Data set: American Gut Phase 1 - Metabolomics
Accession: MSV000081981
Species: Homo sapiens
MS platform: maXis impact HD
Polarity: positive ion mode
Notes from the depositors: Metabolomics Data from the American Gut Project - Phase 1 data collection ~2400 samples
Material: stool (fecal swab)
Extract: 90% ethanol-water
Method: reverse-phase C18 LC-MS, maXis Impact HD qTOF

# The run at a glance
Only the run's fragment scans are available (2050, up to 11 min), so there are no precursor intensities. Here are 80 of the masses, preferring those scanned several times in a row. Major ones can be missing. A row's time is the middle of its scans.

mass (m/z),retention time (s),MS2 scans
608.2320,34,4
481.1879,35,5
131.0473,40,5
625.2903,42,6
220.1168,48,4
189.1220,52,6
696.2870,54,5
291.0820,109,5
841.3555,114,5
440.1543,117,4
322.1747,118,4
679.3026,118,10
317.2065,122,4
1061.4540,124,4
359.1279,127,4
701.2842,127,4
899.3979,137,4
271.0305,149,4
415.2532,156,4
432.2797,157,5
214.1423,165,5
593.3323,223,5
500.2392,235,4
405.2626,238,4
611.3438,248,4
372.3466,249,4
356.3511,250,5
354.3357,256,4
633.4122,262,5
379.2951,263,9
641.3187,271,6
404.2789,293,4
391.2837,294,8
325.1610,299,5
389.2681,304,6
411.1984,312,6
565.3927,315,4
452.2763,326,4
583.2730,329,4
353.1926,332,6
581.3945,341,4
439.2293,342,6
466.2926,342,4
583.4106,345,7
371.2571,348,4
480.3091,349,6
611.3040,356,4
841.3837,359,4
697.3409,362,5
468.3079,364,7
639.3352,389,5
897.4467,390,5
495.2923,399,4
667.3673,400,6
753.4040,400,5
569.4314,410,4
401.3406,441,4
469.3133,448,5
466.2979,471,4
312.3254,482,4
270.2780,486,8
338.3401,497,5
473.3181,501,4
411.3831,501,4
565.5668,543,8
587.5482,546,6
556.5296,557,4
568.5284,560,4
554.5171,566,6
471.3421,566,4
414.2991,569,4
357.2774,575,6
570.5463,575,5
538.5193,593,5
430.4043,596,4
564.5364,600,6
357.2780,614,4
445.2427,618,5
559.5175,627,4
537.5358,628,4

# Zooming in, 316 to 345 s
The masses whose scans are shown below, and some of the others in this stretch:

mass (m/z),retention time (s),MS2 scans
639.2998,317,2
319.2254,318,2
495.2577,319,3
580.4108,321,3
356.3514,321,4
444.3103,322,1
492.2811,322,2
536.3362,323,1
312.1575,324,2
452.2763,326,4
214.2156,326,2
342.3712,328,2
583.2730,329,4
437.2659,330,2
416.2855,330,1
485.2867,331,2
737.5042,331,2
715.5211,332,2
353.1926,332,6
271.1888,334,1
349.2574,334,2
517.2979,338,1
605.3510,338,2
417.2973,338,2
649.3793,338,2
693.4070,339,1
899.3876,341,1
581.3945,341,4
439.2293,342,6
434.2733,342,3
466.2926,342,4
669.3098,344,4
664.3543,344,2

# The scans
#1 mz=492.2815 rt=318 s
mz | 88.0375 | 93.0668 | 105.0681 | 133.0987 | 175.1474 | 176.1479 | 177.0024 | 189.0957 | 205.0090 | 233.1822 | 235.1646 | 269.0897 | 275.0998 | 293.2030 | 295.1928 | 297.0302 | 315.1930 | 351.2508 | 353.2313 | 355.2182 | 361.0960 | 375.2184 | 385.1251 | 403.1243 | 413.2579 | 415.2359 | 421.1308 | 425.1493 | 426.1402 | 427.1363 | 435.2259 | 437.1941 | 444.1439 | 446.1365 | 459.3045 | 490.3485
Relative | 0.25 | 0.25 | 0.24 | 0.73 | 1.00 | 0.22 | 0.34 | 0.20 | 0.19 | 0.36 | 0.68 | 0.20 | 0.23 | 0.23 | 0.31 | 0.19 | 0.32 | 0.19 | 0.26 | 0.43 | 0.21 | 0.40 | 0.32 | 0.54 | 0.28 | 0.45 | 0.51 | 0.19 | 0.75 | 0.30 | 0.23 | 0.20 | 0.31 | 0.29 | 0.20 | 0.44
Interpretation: Ion formula probably C23H42NO10+. This scan alone may not settle the call. Some main peaks are unassigned, so the spectrum may be mixed.

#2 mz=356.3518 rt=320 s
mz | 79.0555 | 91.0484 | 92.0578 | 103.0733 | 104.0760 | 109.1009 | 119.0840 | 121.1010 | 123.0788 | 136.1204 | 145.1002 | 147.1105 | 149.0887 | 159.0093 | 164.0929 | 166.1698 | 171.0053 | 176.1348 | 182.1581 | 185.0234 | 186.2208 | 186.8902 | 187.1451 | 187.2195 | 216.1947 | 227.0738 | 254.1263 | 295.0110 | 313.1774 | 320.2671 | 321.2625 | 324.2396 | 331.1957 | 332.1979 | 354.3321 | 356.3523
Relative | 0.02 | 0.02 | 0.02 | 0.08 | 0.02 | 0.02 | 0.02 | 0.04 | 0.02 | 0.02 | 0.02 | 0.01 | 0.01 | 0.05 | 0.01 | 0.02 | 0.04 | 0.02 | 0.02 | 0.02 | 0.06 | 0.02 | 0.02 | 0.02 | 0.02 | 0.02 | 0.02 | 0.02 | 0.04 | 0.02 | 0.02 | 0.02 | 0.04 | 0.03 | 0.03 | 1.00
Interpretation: By mass alone: 145.1002 C11H13+, 121.1010 C9H13+, 119.0840 C9H11+, 109.1009 C8H13+. Formula: undetermined. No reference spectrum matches.

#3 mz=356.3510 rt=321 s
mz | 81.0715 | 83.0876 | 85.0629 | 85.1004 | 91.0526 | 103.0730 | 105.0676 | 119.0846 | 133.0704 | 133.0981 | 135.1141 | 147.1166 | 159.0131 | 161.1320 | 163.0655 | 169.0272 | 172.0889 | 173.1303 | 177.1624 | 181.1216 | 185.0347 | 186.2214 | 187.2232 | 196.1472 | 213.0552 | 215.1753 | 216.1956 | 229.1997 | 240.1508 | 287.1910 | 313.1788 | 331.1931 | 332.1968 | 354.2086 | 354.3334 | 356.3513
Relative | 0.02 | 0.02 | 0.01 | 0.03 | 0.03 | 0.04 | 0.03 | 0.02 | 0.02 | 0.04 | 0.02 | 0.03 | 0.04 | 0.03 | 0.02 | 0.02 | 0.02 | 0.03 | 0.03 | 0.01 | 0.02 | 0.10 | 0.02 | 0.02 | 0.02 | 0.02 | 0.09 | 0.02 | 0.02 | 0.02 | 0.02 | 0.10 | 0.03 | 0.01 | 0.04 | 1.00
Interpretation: Ion formula probably C22H46NO2+. This scan alone may not settle the call.

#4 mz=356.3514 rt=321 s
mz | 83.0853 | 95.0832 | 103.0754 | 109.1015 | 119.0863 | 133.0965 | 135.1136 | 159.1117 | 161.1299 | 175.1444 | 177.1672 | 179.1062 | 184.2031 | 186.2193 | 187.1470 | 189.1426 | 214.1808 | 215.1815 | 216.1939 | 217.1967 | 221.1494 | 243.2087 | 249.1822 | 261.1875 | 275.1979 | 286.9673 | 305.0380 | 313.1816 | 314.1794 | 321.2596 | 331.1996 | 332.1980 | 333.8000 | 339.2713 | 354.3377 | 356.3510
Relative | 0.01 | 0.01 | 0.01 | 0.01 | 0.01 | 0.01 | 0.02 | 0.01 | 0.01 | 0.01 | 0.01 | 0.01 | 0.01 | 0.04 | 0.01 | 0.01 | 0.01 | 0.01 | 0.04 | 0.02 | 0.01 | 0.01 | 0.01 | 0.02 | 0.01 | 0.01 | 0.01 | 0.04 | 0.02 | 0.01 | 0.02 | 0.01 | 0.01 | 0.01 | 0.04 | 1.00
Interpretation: Ion formula probably C22H46NO2+.

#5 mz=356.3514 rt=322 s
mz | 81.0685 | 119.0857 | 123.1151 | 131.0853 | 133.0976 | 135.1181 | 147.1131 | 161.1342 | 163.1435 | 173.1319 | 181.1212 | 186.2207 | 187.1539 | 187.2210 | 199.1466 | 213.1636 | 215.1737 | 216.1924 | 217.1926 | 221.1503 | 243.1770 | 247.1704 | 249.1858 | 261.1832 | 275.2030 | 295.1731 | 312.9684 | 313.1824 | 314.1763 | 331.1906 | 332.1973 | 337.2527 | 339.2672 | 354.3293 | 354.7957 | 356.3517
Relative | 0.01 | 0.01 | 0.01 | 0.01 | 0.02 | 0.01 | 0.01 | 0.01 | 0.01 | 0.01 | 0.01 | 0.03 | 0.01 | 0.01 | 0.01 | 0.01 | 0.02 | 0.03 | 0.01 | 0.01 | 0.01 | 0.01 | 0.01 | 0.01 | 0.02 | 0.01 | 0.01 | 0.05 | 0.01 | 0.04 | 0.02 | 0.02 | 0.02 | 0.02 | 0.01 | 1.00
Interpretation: Ion formula probably C22H46NO2+.

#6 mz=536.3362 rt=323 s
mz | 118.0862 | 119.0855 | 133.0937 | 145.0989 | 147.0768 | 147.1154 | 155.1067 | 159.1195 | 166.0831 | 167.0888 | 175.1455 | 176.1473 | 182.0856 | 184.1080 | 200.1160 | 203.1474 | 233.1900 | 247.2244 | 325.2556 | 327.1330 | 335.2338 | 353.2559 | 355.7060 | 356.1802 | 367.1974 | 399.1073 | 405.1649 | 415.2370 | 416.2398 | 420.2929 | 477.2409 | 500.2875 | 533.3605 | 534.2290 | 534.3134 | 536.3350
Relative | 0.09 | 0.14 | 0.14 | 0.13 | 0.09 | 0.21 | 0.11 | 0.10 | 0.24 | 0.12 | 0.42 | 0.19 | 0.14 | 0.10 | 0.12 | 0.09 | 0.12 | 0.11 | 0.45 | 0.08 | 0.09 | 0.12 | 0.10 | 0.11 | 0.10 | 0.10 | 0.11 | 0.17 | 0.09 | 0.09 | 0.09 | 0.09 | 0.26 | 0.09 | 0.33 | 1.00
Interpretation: Ion formula probably C33H46NO5+. This scan alone may not settle the call.

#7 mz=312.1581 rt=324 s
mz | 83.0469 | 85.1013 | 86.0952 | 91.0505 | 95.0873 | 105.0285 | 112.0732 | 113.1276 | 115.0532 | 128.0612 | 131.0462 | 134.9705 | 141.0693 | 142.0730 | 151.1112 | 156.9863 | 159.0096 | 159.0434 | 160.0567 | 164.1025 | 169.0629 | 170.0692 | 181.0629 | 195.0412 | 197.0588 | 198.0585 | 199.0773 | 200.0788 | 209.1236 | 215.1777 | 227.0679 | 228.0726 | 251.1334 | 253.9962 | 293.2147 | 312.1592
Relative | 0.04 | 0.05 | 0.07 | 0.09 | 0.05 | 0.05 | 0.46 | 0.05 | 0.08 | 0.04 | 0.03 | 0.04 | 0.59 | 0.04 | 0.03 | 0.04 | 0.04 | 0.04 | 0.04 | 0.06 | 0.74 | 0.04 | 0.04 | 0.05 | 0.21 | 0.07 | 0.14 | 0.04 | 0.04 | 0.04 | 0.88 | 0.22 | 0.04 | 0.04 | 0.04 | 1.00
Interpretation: By mass alone: 141.0693 C11H9+, 115.0532 C9H7+, 86.0952 C5H12N+, 85.1013 C6H13+. Formula: undetermined. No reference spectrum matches.

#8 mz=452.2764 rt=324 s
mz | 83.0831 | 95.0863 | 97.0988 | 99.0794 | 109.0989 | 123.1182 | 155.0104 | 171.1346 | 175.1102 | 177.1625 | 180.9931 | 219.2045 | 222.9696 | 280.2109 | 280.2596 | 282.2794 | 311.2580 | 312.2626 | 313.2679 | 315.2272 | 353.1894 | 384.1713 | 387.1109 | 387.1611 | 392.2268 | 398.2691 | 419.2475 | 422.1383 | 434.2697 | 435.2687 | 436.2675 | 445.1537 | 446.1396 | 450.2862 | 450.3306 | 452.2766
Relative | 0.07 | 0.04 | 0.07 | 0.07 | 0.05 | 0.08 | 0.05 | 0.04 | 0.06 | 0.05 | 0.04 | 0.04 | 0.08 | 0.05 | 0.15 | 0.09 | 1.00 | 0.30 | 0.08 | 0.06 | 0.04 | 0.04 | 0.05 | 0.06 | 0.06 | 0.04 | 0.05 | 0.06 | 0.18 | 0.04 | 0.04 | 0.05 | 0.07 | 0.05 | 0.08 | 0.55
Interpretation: Fragments are those of a lysophosphatidylethanolamine. Mass fits LPE 16:1, C21H42NO7P, as [M+H]+.

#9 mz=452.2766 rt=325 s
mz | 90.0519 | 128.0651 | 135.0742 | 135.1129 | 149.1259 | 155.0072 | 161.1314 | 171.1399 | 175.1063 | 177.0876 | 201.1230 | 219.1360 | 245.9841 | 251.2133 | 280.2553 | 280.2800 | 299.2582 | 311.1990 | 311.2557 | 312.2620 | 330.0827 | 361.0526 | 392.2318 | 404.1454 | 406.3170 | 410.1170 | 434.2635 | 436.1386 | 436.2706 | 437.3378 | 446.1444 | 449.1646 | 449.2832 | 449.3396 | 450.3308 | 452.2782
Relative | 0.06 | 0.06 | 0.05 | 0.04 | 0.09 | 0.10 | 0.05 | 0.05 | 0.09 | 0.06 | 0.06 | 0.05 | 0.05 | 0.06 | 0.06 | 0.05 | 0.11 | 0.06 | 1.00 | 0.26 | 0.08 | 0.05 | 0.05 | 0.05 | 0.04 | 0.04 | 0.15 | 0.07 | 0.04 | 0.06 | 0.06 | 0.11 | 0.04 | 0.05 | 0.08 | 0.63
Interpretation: LPE 16:1, C21H42NO7P, [M+H]+; lysophosphatidylethanolamine by its class-specific fragments.

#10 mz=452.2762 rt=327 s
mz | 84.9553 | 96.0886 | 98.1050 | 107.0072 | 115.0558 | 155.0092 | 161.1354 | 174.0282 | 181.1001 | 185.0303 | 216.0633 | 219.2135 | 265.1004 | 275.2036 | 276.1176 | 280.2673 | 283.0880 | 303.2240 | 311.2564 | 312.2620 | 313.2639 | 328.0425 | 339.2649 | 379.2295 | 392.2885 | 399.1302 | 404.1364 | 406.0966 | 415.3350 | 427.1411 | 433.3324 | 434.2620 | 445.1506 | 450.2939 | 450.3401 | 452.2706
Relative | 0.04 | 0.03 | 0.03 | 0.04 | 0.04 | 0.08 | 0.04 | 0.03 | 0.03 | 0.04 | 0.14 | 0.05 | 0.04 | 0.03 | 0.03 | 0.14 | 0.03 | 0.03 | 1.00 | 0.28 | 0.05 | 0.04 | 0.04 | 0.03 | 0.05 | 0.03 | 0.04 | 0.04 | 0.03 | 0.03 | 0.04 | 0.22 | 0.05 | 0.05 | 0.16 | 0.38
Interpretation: Fragments are those of a lysophosphatidylethanolamine. Mass fits LPE 16:1, C21H42NO7P, as [M+H]+.

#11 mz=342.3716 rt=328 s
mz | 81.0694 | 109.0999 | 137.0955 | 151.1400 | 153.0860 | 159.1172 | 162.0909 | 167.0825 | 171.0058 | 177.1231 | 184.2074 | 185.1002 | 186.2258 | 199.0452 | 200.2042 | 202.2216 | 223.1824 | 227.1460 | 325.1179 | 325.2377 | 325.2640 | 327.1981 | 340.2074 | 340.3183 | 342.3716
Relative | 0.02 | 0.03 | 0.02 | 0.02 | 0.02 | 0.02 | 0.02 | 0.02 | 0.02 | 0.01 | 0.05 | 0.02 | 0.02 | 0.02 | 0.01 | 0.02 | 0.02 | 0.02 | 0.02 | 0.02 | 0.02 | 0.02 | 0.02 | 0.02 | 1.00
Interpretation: By mass alone: 137.0955 C9H13O+, 109.0999 C8H13+, 81.0694 C6H9+. Formula: undetermined. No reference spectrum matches.

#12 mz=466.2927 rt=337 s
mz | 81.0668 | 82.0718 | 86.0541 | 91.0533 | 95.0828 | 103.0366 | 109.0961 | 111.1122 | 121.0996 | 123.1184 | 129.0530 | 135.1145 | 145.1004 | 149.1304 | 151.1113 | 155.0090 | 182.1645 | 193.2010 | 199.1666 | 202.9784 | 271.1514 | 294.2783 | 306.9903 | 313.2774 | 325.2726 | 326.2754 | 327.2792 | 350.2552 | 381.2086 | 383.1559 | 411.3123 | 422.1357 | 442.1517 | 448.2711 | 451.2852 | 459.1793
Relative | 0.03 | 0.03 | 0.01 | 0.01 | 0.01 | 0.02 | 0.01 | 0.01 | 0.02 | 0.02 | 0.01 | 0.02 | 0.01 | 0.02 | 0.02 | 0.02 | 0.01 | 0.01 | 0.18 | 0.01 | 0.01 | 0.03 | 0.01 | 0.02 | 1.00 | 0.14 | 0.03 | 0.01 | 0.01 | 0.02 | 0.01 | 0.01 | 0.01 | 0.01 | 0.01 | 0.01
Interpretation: [M+H]+ of LPE 17:1, C22H44NO7P (rule-based lipid annotation).

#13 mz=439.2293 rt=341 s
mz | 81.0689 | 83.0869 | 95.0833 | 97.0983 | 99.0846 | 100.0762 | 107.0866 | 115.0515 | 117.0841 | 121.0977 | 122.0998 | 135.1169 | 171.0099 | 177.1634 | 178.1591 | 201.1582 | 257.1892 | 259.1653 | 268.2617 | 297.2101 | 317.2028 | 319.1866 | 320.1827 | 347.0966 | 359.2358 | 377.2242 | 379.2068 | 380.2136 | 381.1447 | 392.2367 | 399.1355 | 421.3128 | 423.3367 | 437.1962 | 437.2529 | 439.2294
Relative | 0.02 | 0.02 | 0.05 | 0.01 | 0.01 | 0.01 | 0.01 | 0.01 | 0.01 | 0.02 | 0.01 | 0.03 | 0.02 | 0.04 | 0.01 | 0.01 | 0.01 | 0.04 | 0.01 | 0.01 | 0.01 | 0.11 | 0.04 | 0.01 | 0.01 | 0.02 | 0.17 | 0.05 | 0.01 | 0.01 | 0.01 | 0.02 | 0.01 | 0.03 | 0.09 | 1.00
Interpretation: Ion C21H36NaO8+, likely [M+Na]+ of C21H36O8; structure open. Estimated probability 0.94.

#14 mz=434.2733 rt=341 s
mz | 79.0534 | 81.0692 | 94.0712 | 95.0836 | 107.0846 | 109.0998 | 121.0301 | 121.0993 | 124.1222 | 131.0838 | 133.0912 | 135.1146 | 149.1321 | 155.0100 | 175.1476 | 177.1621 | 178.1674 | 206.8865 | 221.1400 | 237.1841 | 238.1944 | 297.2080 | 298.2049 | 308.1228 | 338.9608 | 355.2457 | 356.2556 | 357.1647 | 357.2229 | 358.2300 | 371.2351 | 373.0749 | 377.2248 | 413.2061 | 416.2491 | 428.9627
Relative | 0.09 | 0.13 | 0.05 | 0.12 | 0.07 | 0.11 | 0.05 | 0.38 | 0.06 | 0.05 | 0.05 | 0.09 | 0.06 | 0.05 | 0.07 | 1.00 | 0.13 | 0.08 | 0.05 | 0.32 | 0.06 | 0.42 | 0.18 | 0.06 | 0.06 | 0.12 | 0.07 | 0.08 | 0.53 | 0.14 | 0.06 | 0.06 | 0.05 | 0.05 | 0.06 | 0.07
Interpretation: Comes out with scan 13, and together they fit one molecule, C21H36O8, as [M+Na]+ there and [M+NH4]+ here. The ion is then C21H40NO8+.

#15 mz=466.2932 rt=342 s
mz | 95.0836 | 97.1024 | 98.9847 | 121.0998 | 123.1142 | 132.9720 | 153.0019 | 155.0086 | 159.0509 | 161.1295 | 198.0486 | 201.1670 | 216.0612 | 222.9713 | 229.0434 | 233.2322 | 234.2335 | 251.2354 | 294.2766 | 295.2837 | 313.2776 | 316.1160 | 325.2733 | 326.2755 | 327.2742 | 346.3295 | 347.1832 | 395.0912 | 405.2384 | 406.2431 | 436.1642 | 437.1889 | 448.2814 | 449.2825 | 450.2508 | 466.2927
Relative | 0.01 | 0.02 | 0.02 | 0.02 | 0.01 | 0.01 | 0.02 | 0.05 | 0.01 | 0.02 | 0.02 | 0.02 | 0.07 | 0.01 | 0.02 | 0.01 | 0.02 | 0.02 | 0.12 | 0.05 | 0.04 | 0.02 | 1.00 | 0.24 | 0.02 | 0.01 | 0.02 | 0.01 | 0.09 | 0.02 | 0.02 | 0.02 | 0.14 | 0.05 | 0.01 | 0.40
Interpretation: LPE 17:1, C22H44NO7P, [M+H]+; lysophosphatidylethanolamine by its class-specific fragments.

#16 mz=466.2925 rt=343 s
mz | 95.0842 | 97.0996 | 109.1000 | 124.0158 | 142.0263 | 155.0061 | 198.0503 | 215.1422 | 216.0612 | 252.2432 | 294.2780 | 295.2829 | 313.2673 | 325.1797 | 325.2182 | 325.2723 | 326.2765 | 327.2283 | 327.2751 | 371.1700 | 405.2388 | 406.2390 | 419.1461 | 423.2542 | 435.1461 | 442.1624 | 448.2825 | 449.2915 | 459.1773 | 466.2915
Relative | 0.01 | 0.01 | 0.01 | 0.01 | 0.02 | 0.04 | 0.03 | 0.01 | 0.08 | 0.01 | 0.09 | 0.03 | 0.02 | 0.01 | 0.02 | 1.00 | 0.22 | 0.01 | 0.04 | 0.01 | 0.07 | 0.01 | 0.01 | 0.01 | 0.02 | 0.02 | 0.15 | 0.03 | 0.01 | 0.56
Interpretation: [M+H]+ of LPE 17:1, C22H44NO7P (rule-based lipid annotation).

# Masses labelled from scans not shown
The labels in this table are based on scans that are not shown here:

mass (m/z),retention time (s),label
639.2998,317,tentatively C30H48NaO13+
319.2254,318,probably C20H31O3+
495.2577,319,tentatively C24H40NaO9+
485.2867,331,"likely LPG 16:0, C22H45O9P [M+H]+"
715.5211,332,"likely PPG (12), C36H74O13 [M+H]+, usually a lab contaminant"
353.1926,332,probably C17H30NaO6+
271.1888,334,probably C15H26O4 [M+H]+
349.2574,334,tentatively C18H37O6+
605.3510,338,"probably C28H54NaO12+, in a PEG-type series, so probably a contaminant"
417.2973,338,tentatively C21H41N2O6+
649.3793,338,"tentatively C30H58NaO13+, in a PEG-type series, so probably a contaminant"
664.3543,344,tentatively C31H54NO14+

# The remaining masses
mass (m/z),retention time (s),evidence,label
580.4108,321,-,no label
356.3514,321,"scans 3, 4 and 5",tentatively C22H46NO2+
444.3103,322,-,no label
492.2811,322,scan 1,tentatively C23H42NO10+ (the spectrum may be mixed)
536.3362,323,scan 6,tentatively C33H46NO5+
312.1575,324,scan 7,no label
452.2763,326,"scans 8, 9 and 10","LPE 16:1, C21H42NO7P [M+H]+"
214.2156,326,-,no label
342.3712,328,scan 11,no label
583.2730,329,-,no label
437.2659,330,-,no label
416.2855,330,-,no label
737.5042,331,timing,"probably [M+Na]+ of the molecule that gives 715.5211 (likely PPG (12)), usually a lab contaminant"
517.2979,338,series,"likely an ethoxylated polymer, in a series 44.026 Da apart in neutral mass"
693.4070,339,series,"likely an ethoxylated polymer, in a series 44.026 Da apart in neutral mass"
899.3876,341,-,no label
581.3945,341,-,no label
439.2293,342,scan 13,probably C21H36O8 [M+Na]+
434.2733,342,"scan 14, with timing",probably [M+NH4]+ of the molecule that gives 439.2293 (C21H36O8)
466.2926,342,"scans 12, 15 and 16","LPE 17:1, C22H44NO7P [M+H]+"
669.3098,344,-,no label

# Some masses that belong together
- At 332 s, 2 masses probably come from one molecule, likely PPG (12) (C36H74O13), usually a lab contaminant: 715.5211 [M+H]+ and 737.5042 [M+Na]+.
- At 342 s, 2 masses probably come from one molecule, C21H36O8: 439.2293 [M+Na]+ and 434.2733 [M+NH4]+.